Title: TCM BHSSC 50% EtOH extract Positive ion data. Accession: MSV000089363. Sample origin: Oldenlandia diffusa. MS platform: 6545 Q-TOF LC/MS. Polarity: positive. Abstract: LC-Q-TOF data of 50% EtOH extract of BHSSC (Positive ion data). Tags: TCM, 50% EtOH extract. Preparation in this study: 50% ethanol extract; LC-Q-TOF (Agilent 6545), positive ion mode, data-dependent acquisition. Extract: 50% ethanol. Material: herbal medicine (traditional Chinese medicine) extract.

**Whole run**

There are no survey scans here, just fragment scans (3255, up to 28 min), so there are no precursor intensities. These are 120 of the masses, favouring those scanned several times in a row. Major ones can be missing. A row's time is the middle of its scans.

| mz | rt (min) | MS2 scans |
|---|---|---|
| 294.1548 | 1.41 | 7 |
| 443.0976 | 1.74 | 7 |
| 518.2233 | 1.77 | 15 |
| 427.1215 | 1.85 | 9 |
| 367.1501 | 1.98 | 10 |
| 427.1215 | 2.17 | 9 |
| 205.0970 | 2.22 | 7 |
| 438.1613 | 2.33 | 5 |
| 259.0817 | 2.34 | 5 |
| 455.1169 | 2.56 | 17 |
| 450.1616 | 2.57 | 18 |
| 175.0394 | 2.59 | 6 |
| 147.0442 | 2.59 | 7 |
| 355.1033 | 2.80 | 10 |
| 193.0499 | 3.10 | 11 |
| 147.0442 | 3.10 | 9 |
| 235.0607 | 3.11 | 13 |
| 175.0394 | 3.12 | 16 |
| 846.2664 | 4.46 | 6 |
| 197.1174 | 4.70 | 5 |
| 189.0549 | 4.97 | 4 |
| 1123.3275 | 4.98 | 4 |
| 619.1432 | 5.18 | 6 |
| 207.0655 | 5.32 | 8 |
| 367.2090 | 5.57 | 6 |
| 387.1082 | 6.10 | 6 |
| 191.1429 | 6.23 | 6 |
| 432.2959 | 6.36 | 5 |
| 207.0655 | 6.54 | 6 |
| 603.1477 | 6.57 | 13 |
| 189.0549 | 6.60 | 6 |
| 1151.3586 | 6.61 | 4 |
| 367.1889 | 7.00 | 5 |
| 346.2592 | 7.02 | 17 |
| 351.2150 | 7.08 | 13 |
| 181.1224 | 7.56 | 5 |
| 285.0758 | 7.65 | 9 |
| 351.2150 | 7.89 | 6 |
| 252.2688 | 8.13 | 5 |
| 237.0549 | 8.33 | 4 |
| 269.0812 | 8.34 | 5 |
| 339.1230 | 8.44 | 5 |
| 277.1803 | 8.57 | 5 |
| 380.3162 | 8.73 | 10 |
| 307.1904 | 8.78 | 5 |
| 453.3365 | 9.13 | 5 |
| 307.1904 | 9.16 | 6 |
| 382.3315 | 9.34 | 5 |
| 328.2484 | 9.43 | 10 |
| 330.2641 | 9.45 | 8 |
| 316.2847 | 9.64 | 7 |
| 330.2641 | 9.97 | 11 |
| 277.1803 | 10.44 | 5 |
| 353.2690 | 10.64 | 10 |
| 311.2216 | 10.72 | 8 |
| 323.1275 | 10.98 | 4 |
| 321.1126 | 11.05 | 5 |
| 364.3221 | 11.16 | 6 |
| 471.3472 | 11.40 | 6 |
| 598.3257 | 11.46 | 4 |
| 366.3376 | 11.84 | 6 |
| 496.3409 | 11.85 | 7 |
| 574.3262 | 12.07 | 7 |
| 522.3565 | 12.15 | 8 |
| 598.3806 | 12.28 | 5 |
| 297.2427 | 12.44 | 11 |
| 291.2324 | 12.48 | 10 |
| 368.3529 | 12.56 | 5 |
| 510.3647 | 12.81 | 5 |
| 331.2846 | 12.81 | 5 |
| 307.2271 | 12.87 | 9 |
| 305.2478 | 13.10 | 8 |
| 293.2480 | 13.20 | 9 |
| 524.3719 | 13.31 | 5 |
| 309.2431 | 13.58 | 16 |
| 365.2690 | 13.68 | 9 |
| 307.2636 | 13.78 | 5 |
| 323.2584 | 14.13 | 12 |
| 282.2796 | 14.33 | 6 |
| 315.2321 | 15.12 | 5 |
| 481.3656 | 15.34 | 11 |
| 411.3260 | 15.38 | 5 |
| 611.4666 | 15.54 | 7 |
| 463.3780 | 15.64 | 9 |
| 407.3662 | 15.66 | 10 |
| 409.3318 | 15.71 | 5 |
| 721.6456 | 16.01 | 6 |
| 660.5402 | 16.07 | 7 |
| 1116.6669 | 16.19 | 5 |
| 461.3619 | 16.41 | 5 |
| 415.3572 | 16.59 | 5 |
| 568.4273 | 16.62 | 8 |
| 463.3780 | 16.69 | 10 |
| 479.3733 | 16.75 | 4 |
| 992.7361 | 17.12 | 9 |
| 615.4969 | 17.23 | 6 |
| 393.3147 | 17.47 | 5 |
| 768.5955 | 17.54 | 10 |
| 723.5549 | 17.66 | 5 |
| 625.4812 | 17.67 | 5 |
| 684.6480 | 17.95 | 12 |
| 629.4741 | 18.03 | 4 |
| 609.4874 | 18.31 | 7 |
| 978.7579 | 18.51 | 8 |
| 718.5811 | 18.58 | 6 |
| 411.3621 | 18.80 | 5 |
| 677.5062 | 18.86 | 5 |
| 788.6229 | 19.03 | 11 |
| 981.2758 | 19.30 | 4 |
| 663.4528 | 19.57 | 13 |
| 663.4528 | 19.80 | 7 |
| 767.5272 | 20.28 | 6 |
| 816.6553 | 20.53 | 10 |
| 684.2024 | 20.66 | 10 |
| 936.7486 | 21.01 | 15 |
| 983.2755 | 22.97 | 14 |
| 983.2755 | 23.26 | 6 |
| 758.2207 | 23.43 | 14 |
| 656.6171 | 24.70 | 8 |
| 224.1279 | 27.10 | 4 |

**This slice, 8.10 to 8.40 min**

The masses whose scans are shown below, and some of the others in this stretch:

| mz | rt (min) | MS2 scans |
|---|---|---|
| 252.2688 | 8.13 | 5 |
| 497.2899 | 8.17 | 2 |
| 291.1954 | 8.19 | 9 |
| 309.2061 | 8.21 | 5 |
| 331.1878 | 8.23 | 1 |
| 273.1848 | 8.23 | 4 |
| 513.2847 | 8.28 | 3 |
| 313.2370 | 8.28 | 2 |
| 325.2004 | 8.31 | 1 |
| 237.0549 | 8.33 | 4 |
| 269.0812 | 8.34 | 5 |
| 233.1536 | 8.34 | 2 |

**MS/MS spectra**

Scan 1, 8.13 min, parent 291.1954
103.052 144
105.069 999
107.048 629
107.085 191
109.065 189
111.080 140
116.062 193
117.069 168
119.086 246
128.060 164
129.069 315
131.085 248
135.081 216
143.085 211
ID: The ion is C18H27O3+. Confidence 1.00.
Chance of each structure for C18H26O3 [M+H]+: CCC=CC=C1C(=O)C=CC1CCCCCCCC(=O)O: 0.13 | something else: 0.87
Assigned peaks: 143.085 = C11H11+ | 135.081 = C9H11O+ | 131.085 = C10H11+ | 129.069 = C10H9+ | 119.086 = C9H11+ | 117.069 = C9H9+ | 116.062 = C9H8+• | 111.080 = C7H11O+ | 109.065 = C7H9O+ | 107.085 = C8H11+ | 107.048 = C7H7O+ | 105.069 = C8H9+

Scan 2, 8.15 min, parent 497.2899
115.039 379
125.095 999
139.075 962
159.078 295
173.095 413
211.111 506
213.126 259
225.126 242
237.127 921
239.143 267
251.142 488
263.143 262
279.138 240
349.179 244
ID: The ion is C30H41O6+. Confidence 0.95.
Assigned peaks: 349.179 = C23H25O3+ | 279.138 = C19H19O2+ | 263.143 = C19H19O+ | 251.142 = C18H19O+ | 239.143 = C17H19O+ | 237.127 = C17H17O+ | 225.126 = C16H17O+ | 213.126 = C15H17O+ | 211.111 = C15H15O+ | 173.095 = C12H13O+ | 139.075 = C8H11O2+ | 125.095 = C8H13O+ | 115.039 = C5H7O3+

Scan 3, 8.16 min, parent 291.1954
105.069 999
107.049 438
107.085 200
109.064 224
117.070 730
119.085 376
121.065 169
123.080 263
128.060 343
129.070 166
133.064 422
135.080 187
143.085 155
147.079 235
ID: The ion is C18H27O3+. Confidence 1.00.
Chance of each structure for C18H26O3 [M+H]+: CCC=CC=C1C(=O)C=CC1CCCCCCCC(=O)O: 0.13 | something else: 0.87
Assigned peaks: 147.079 = C10H11O+ | 143.085 = C11H11+ | 135.080 = C9H11O+ | 133.064 = C9H9O+ | 129.070 = C10H9+ | 123.080 = C8H11O+ | 121.065 = C8H9O+ | 119.085 = C9H11+ | 117.070 = C9H9+ | 109.064 = C7H9O+ | 107.085 = C8H11+ | 107.049 = C7H7O+ | 105.069 = C8H9+

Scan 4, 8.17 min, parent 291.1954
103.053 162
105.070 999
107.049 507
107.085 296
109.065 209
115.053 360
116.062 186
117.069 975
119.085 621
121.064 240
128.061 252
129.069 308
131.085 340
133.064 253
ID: The ion is C18H27O3+. Confidence 1.00.
Chance of each structure for C18H26O3 [M+H]+: CCC=CC=C1C(=O)C=CC1CCCCCCCC(=O)O: 0.14 | something else: 0.86
Assigned peaks: 133.064 = C9H9O+ | 131.085 = C10H11+ | 129.069 = C10H9+ | 128.061 = C10H8+• | 121.064 = C8H9O+ | 119.085 = C9H11+ | 117.069 = C9H9+ | 116.062 = C9H8+• | 115.053 = C9H7+ | 109.065 = C7H9O+ | 107.085 = C8H11+ | 107.049 = C7H7O+ | 105.070 = C8H9+ | 103.053 = C8H7+

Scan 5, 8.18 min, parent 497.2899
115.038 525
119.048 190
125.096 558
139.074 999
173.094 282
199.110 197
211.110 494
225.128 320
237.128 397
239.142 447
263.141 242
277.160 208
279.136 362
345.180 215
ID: The ion is C30H41O6+. Confidence 0.91.
Assigned peaks: 279.136 = C19H19O2+ | 263.141 = C19H19O+ | 239.142 = C17H19O+ | 237.128 = C17H17O+ | 211.110 = C15H15O+ | 199.110 = C14H15O+ | 139.074 = C8H11O2+ | 125.096 = C8H13O+ | 119.048 = C8H7O+ | 115.038 = C5H7O3+

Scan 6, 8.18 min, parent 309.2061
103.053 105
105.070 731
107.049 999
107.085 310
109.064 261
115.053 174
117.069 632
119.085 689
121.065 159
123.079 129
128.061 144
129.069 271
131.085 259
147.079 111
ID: The ion is C18H29O4+. Confidence 1.00.
Assigned peaks: 147.079 = C10H11O+ | 131.085 = C10H11+ | 129.069 = C10H9+ | 128.061 = C10H8+• | 123.079 = C8H11O+ | 121.065 = C8H9O+ | 119.085 = C9H11+ | 117.069 = C9H9+ | 115.053 = C9H7+ | 109.064 = C7H9O+ | 107.085 = C8H11+ | 107.049 = C7H7O+ | 105.070 = C8H9+ | 103.053 = C8H7+

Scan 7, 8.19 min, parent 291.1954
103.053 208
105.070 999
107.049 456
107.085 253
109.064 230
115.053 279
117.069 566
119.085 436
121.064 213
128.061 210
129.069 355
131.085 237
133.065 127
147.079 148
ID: The ion is C18H27O3+. Confidence 1.00.
Chance of each structure for C18H26O3 [M+H]+: CCC=CC=C1C(=O)C=CC1CCCCCCCC(=O)O: 0.14 | something else: 0.86
Assigned peaks: 147.079 = C10H11O+ | 133.065 = C9H9O+ | 131.085 = C10H11+ | 129.069 = C10H9+ | 128.061 = C10H8+• | 121.064 = C8H9O+ | 119.085 = C9H11+ | 117.069 = C9H9+ | 115.053 = C9H7+ | 109.064 = C7H9O+ | 107.085 = C8H11+ | 107.049 = C7H7O+ | 105.070 = C8H9+ | 103.053 = C8H7+

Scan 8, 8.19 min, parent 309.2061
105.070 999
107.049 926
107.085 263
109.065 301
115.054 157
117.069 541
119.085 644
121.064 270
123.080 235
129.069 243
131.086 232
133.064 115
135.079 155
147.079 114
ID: The ion is C18H29O4+. Confidence 1.00.
Assigned peaks: 147.079 = C10H11O+ | 135.079 = C9H11O+ | 133.064 = C9H9O+ | 131.086 = C10H11+ | 129.069 = C10H9+ | 123.080 = C8H11O+ | 121.064 = C8H9O+ | 119.085 = C9H11+ | 117.069 = C9H9+ | 115.054 = C9H7+ | 109.065 = C7H9O+ | 107.085 = C8H11+ | 107.049 = C7H7O+ | 105.070 = C8H9+

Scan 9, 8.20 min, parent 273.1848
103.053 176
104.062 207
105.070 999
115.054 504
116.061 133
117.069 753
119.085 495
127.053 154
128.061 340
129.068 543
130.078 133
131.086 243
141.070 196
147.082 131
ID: The ion is C18H25O2+. Confidence 1.00.
Assigned peaks: 141.070 = C11H9+ | 131.086 = C10H11+ | 130.078 = C10H10+• | 129.068 = C10H9+ | 128.061 = C10H8+• | 127.053 = C10H7+ | 119.085 = C9H11+ | 117.069 = C9H9+ | 116.061 = C9H8+• | 115.054 = C9H7+ | 105.070 = C8H9+ | 104.062 = C8H8+• | 103.053 = C8H7+

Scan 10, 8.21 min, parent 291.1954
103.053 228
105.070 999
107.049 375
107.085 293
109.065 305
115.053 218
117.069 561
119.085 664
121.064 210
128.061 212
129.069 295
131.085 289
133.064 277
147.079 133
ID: The ion is C18H27O3+. Confidence 1.00.
Chance of each structure for C18H26O3 [M+H]+: CCC=CC=C1C(=O)C=CC1CCCCCCCC(=O)O: 0.14 | something else: 0.86
Assigned peaks: 147.079 = C10H11O+ | 133.064 = C9H9O+ | 131.085 = C10H11+ | 129.069 = C10H9+ | 128.061 = C10H8+• | 121.064 = C8H9O+ | 119.085 = C9H11+ | 117.069 = C9H9+ | 115.053 = C9H7+ | 109.065 = C7H9O+ | 107.085 = C8H11+ | 107.049 = C7H7O+ | 105.070 = C8H9+ | 103.053 = C8H7+

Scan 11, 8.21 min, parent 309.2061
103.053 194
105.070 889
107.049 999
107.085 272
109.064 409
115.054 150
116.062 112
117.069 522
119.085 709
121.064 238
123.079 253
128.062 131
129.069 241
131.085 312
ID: The ion is C18H29O4+. Confidence 1.00.
Assigned peaks: 131.085 = C10H11+ | 129.069 = C10H9+ | 128.062 = C10H8+• | 123.079 = C8H11O+ | 121.064 = C8H9O+ | 119.085 = C9H11+ | 117.069 = C9H9+ | 116.062 = C9H8+• | 115.054 = C9H7+ | 109.064 = C7H9O+ | 107.085 = C8H11+ | 107.049 = C7H7O+ | 105.070 = C8H9+ | 103.053 = C8H7+

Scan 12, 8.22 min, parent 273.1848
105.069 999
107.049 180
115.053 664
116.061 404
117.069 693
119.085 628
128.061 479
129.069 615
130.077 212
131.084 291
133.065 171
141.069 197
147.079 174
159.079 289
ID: The ion is C18H25O2+. Confidence 1.00.
Assigned peaks: 147.079 = C10H11O+ | 141.069 = C11H9+ | 133.065 = C9H9O+ | 130.077 = C10H10+• | 129.069 = C10H9+ | 128.061 = C10H8+• | 119.085 = C9H11+ | 117.069 = C9H9+ | 116.061 = C9H8+• | 115.053 = C9H7+ | 107.049 = C7H7O+ | 105.069 = C8H9+

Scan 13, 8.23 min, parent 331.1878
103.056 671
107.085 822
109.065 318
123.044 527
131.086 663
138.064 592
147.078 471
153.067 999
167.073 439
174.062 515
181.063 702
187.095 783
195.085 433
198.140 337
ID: Best ion formula, uncertain: C18H28NaO4+. Confidence 0.63.
Chance of each structure for C18H28O4 [M+Na]+: 5-O-Methylembelin, CCCCCCCCCCCC1=C(O)C(=O)C=C(OC)C1=O: 0.32 | something else: 0.68
Assigned peaks: 198.140 = C15H18+• | 147.078 = C8H12NaO+ | 131.086 = C10H11+ | 123.044 = C7H7O2+ | 109.065 = C7H9O+ | 107.085 = C8H11+

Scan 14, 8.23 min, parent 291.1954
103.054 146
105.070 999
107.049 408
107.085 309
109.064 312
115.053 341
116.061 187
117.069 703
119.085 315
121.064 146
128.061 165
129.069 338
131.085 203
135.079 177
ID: The ion is C18H27O3+. Confidence 1.00.
Chance of each structure for C18H26O3 [M+H]+: CCC=CC=C1C(=O)C=CC1CCCCCCCC(=O)O: 0.14 | something else: 0.86
Assigned peaks: 135.079 = C9H11O+ | 131.085 = C10H11+ | 129.069 = C10H9+ | 128.061 = C10H8+• | 121.064 = C8H9O+ | 119.085 = C9H11+ | 117.069 = C9H9+ | 116.061 = C9H8+• | 115.053 = C9H7+ | 109.064 = C7H9O+ | 107.085 = C8H11+ | 107.049 = C7H7O+ | 105.070 = C8H9+ | 103.054 = C8H7+

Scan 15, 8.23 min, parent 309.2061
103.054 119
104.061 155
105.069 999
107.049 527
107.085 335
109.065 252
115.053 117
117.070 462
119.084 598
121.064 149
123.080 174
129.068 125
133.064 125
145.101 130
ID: The ion is C18H29O4+. Confidence 1.00.
Assigned peaks: 145.101 = C11H13+ | 133.064 = C9H9O+ | 123.080 = C8H11O+ | 121.064 = C8H9O+ | 119.084 = C9H11+ | 117.070 = C9H9+ | 109.065 = C7H9O+ | 107.085 = C8H11+ | 107.049 = C7H7O+ | 105.069 = C8H9+ | 104.061 = C8H8+• | 103.054 = C8H7+

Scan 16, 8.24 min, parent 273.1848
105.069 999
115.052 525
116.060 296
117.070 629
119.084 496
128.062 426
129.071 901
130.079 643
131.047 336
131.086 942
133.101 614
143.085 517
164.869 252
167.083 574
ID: The ion is C18H25O2+. Confidence 0.97.
Assigned peaks: 143.085 = C11H11+ | 131.086 = C10H11+ | 128.062 = C10H8+• | 117.070 = C9H9+ | 105.069 = C8H9+

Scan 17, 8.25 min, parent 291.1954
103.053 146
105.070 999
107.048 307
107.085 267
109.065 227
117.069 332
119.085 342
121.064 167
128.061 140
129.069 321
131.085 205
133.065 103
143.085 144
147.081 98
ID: The ion is C18H27O3+. Confidence 1.00.
Chance of each structure for C18H26O3 [M+H]+: CCC=CC=C1C(=O)C=CC1CCCCCCCC(=O)O: 0.14 | something else: 0.86
Assigned peaks: 143.085 = C11H11+ | 133.065 = C9H9O+ | 131.085 = C10H11+ | 129.069 = C10H9+ | 128.061 = C10H8+• | 121.064 = C8H9O+ | 119.085 = C9H11+ | 117.069 = C9H9+ | 109.065 = C7H9O+ | 107.085 = C8H11+ | 107.048 = C7H7O+ | 105.070 = C8H9+ | 103.053 = C8H7+

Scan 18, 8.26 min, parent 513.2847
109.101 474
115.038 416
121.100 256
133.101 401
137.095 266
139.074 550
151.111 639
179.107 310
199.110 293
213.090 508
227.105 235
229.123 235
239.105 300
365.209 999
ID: Ion C30H41O7+, likely [M+H]+ of C30H40O7; structure open. Confidence 0.81.
Chance of each structure for C30H40O7 [M+H]+: GanodericacidF, CC(CC(=O)CC(C)C1CC(=O)C2(C)C3=C(C(=O)CC12C)C1(C)CCC(=O)C(C)(C)C1CC3=O)C(=O)O: 0.42 | something else: 0.58
Assigned peaks: 365.209 = C24H29O3+ | 239.105 = C16H15O2+ | 227.105 = C15H15O2+ | 213.090 = C14H13O2+ | 199.110 = C14H15O+ | 179.107 = C11H15O2+ | 151.111 = C10H15O+ | 139.074 = C8H11O2+ | 137.095 = C9H13O+ | 115.038 = C5H7O3+ | 109.101 = C8H13+

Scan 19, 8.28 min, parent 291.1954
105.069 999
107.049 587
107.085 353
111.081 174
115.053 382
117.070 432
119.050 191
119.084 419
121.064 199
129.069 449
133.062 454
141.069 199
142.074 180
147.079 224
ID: The ion is C18H27O3+. Confidence 0.98.
Assigned peaks: 141.069 = C11H9+ | 129.069 = C10H9+ | 121.064 = C8H9O+ | 119.084 = C9H11+ | 117.070 = C9H9+ | 115.053 = C9H7+ | 107.085 = C8H11+ | 107.049 = C7H7O+ | 105.069 = C8H9+

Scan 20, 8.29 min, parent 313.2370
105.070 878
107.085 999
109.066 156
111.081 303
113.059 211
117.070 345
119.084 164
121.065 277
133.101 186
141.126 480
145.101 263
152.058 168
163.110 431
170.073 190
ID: Best ion formula, uncertain: C18H33O4+. Confidence 0.86.
Assigned peaks: 163.110 = C11H15O+ | 145.101 = C11H13+ | 141.126 = C9H17O+ | 121.065 = C8H9O+ | 119.084 = C9H11+ | 117.070 = C9H9+ | 113.059 = C6H9O2+ | 107.085 = C8H11+ | 105.070 = C8H9+

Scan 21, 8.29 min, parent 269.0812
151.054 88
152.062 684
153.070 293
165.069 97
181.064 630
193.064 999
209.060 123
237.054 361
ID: The ion is C16H13O4+. Confidence 1.00.
Assigned peaks: 237.054 = C15H9O3+ | 209.060 = C14H9O2+ | 193.064 = C14H9O+ | 181.064 = C13H9O+ | 165.069 = C13H9+ | 153.070 = C12H9+ | 152.062 = C12H8+• | 151.054 = C12H7+

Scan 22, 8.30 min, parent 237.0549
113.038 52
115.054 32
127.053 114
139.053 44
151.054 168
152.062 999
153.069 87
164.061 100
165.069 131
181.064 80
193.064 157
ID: The ion is C15H9O3+. Confidence 0.99.
Assigned peaks: 193.064 = C14H9O+ | 181.064 = C13H9O+ | 165.069 = C13H9+ | 164.061 = C13H8+• | 153.069 = C12H9+ | 152.062 = C12H8+• | 151.054 = C12H7+ | 139.053 = C11H7+ | 113.038 = C9H5+

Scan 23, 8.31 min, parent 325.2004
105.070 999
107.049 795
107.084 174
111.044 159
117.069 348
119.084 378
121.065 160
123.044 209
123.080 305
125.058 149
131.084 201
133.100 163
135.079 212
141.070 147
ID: Best ion formula, uncertain: C18H29O5+. Confidence 0.85.
Chance of each structure for C18H28O5 [M+H]+: Phomopoxide G, CCCCCCCCC(=O)CC1OCC2=C1C(O)C1OC1C2O: 0.10 | something else: 0.90
Assigned peaks: 141.070 = C11H9+ | 131.084 = C10H11+ | 123.080 = C8H11O+ | 123.044 = C7H7O2+ | 121.065 = C8H9O+ | 117.069 = C9H9+ | 111.044 = C6H7O2+ | 107.049 = C7H7O+ | 105.070 = C8H9+

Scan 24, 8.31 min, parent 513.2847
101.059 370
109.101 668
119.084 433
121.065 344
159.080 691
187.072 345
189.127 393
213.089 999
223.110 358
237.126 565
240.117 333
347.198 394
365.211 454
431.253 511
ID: Best ion formula, uncertain: C30H41O7+. Confidence 0.84.
Assigned peaks: 365.211 = C24H29O3+ | 347.198 = C24H27O2+ | 237.126 = C17H17O+ | 213.089 = C14H13O2+ | 189.127 = C13H17O+ | 159.080 = C11H11O+ | 121.065 = C8H9O+ | 109.101 = C8H13+ | 101.059 = C5H9O2+

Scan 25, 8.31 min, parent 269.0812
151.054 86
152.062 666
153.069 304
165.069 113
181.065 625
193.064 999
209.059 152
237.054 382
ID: The ion is C16H13O4+. Confidence 1.00.
Assigned peaks: 237.054 = C15H9O3+ | 209.059 = C14H9O2+ | 193.064 = C14H9O+ | 181.065 = C13H9O+ | 165.069 = C13H9+ | 153.069 = C12H9+ | 152.062 = C12H8+• | 151.054 = C12H7+

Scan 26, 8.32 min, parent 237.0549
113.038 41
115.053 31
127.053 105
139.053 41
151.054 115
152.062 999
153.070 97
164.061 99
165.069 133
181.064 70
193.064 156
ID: The ion is C15H9O3+. Confidence 0.99.
Assigned peaks: 193.064 = C14H9O+ | 181.064 = C13H9O+ | 165.069 = C13H9+ | 153.070 = C12H9+ | 152.062 = C12H8+• | 151.054 = C12H7+ | 139.053 = C11H7+ | 113.038 = C9H5+

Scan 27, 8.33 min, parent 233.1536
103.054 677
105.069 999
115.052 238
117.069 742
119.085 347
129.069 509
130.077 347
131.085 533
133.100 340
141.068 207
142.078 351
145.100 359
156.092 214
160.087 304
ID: The ion is C15H21O2+. Confidence 1.00.
Assigned peaks: 160.087 = C11H12O+• | 156.092 = C12H12+• | 145.100 = C11H13+ | 131.085 = C10H11+ | 130.077 = C10H10+• | 129.069 = C10H9+ | 119.085 = C9H11+ | 117.069 = C9H9+ | 105.069 = C8H9+ | 103.054 = C8H7+

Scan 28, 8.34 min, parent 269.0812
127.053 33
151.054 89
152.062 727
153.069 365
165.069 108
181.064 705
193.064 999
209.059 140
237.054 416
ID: The ion is C16H13O4+. Confidence 1.00.
Assigned peaks: 237.054 = C15H9O3+ | 209.059 = C14H9O2+ | 193.064 = C14H9O+ | 181.064 = C13H9O+ | 165.069 = C13H9+ | 153.069 = C12H9+ | 152.062 = C12H8+• | 151.054 = C12H7+

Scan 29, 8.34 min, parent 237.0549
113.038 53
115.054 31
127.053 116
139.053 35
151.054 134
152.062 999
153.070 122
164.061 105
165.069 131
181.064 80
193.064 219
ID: The ion is C15H9O3+. Confidence 0.99.
Assigned peaks: 193.064 = C14H9O+ | 181.064 = C13H9O+ | 165.069 = C13H9+ | 164.061 = C13H8+• | 153.070 = C12H9+ | 152.062 = C12H8+• | 151.054 = C12H7+ | 113.038 = C9H5+

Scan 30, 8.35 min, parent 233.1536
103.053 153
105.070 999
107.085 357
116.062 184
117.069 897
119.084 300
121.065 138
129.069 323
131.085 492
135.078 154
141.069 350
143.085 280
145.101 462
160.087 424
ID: The ion is C15H21O2+. Confidence 1.00.
Assigned peaks: 160.087 = C11H12O+• | 145.101 = C11H13+ | 143.085 = C11H11+ | 131.085 = C10H11+ | 129.069 = C10H9+ | 121.065 = C8H9O+ | 119.084 = C9H11+ | 117.069 = C9H9+ | 116.062 = C9H8+• | 107.085 = C8H11+ | 105.070 = C8H9+ | 103.053 = C8H7+

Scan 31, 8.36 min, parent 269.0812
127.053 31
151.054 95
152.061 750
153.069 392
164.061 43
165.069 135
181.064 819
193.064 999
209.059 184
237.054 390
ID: The ion is C16H13O4+. Confidence 1.00.
Assigned peaks: 237.054 = C15H9O3+ | 209.059 = C14H9O2+ | 193.064 = C14H9O+ | 181.064 = C13H9O+ | 165.069 = C13H9+ | 153.069 = C12H9+ | 152.061 = C12H8+• | 151.054 = C12H7+

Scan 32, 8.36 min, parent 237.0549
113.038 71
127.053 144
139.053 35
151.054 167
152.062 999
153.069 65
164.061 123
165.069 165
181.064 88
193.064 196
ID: The ion is C15H9O3+. Confidence 0.99.
Assigned peaks: 193.064 = C14H9O+ | 181.064 = C13H9O+ | 165.069 = C13H9+ | 164.061 = C13H8+• | 153.069 = C12H9+ | 152.062 = C12H8+• | 151.054 = C12H7+ | 113.038 = C9H5+

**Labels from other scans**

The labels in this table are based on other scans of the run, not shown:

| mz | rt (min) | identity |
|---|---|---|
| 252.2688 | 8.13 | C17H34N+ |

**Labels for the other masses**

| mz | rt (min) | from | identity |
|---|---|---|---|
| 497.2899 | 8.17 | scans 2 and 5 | C30H41O6+ |
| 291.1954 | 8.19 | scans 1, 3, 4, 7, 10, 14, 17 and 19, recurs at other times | C18H27O3+ (perhaps background, or a peak's tail) |
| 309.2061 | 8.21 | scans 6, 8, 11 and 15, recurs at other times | C18H29O4+ (perhaps background, or a peak's tail) |
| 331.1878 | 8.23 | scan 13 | tentatively C18H28NaO4+ |
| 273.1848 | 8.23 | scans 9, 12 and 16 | C18H25O2+ |
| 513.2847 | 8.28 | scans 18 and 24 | probably C30H40O7 [M+H]+ |
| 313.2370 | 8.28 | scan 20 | tentatively C18H33O4+ |
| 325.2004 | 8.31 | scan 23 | tentatively C18H29O5+ |
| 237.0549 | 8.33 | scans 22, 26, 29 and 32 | C15H9O3+ |
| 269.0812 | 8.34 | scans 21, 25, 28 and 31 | C16H13O4+ |
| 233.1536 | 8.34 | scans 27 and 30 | C15H21O2+ |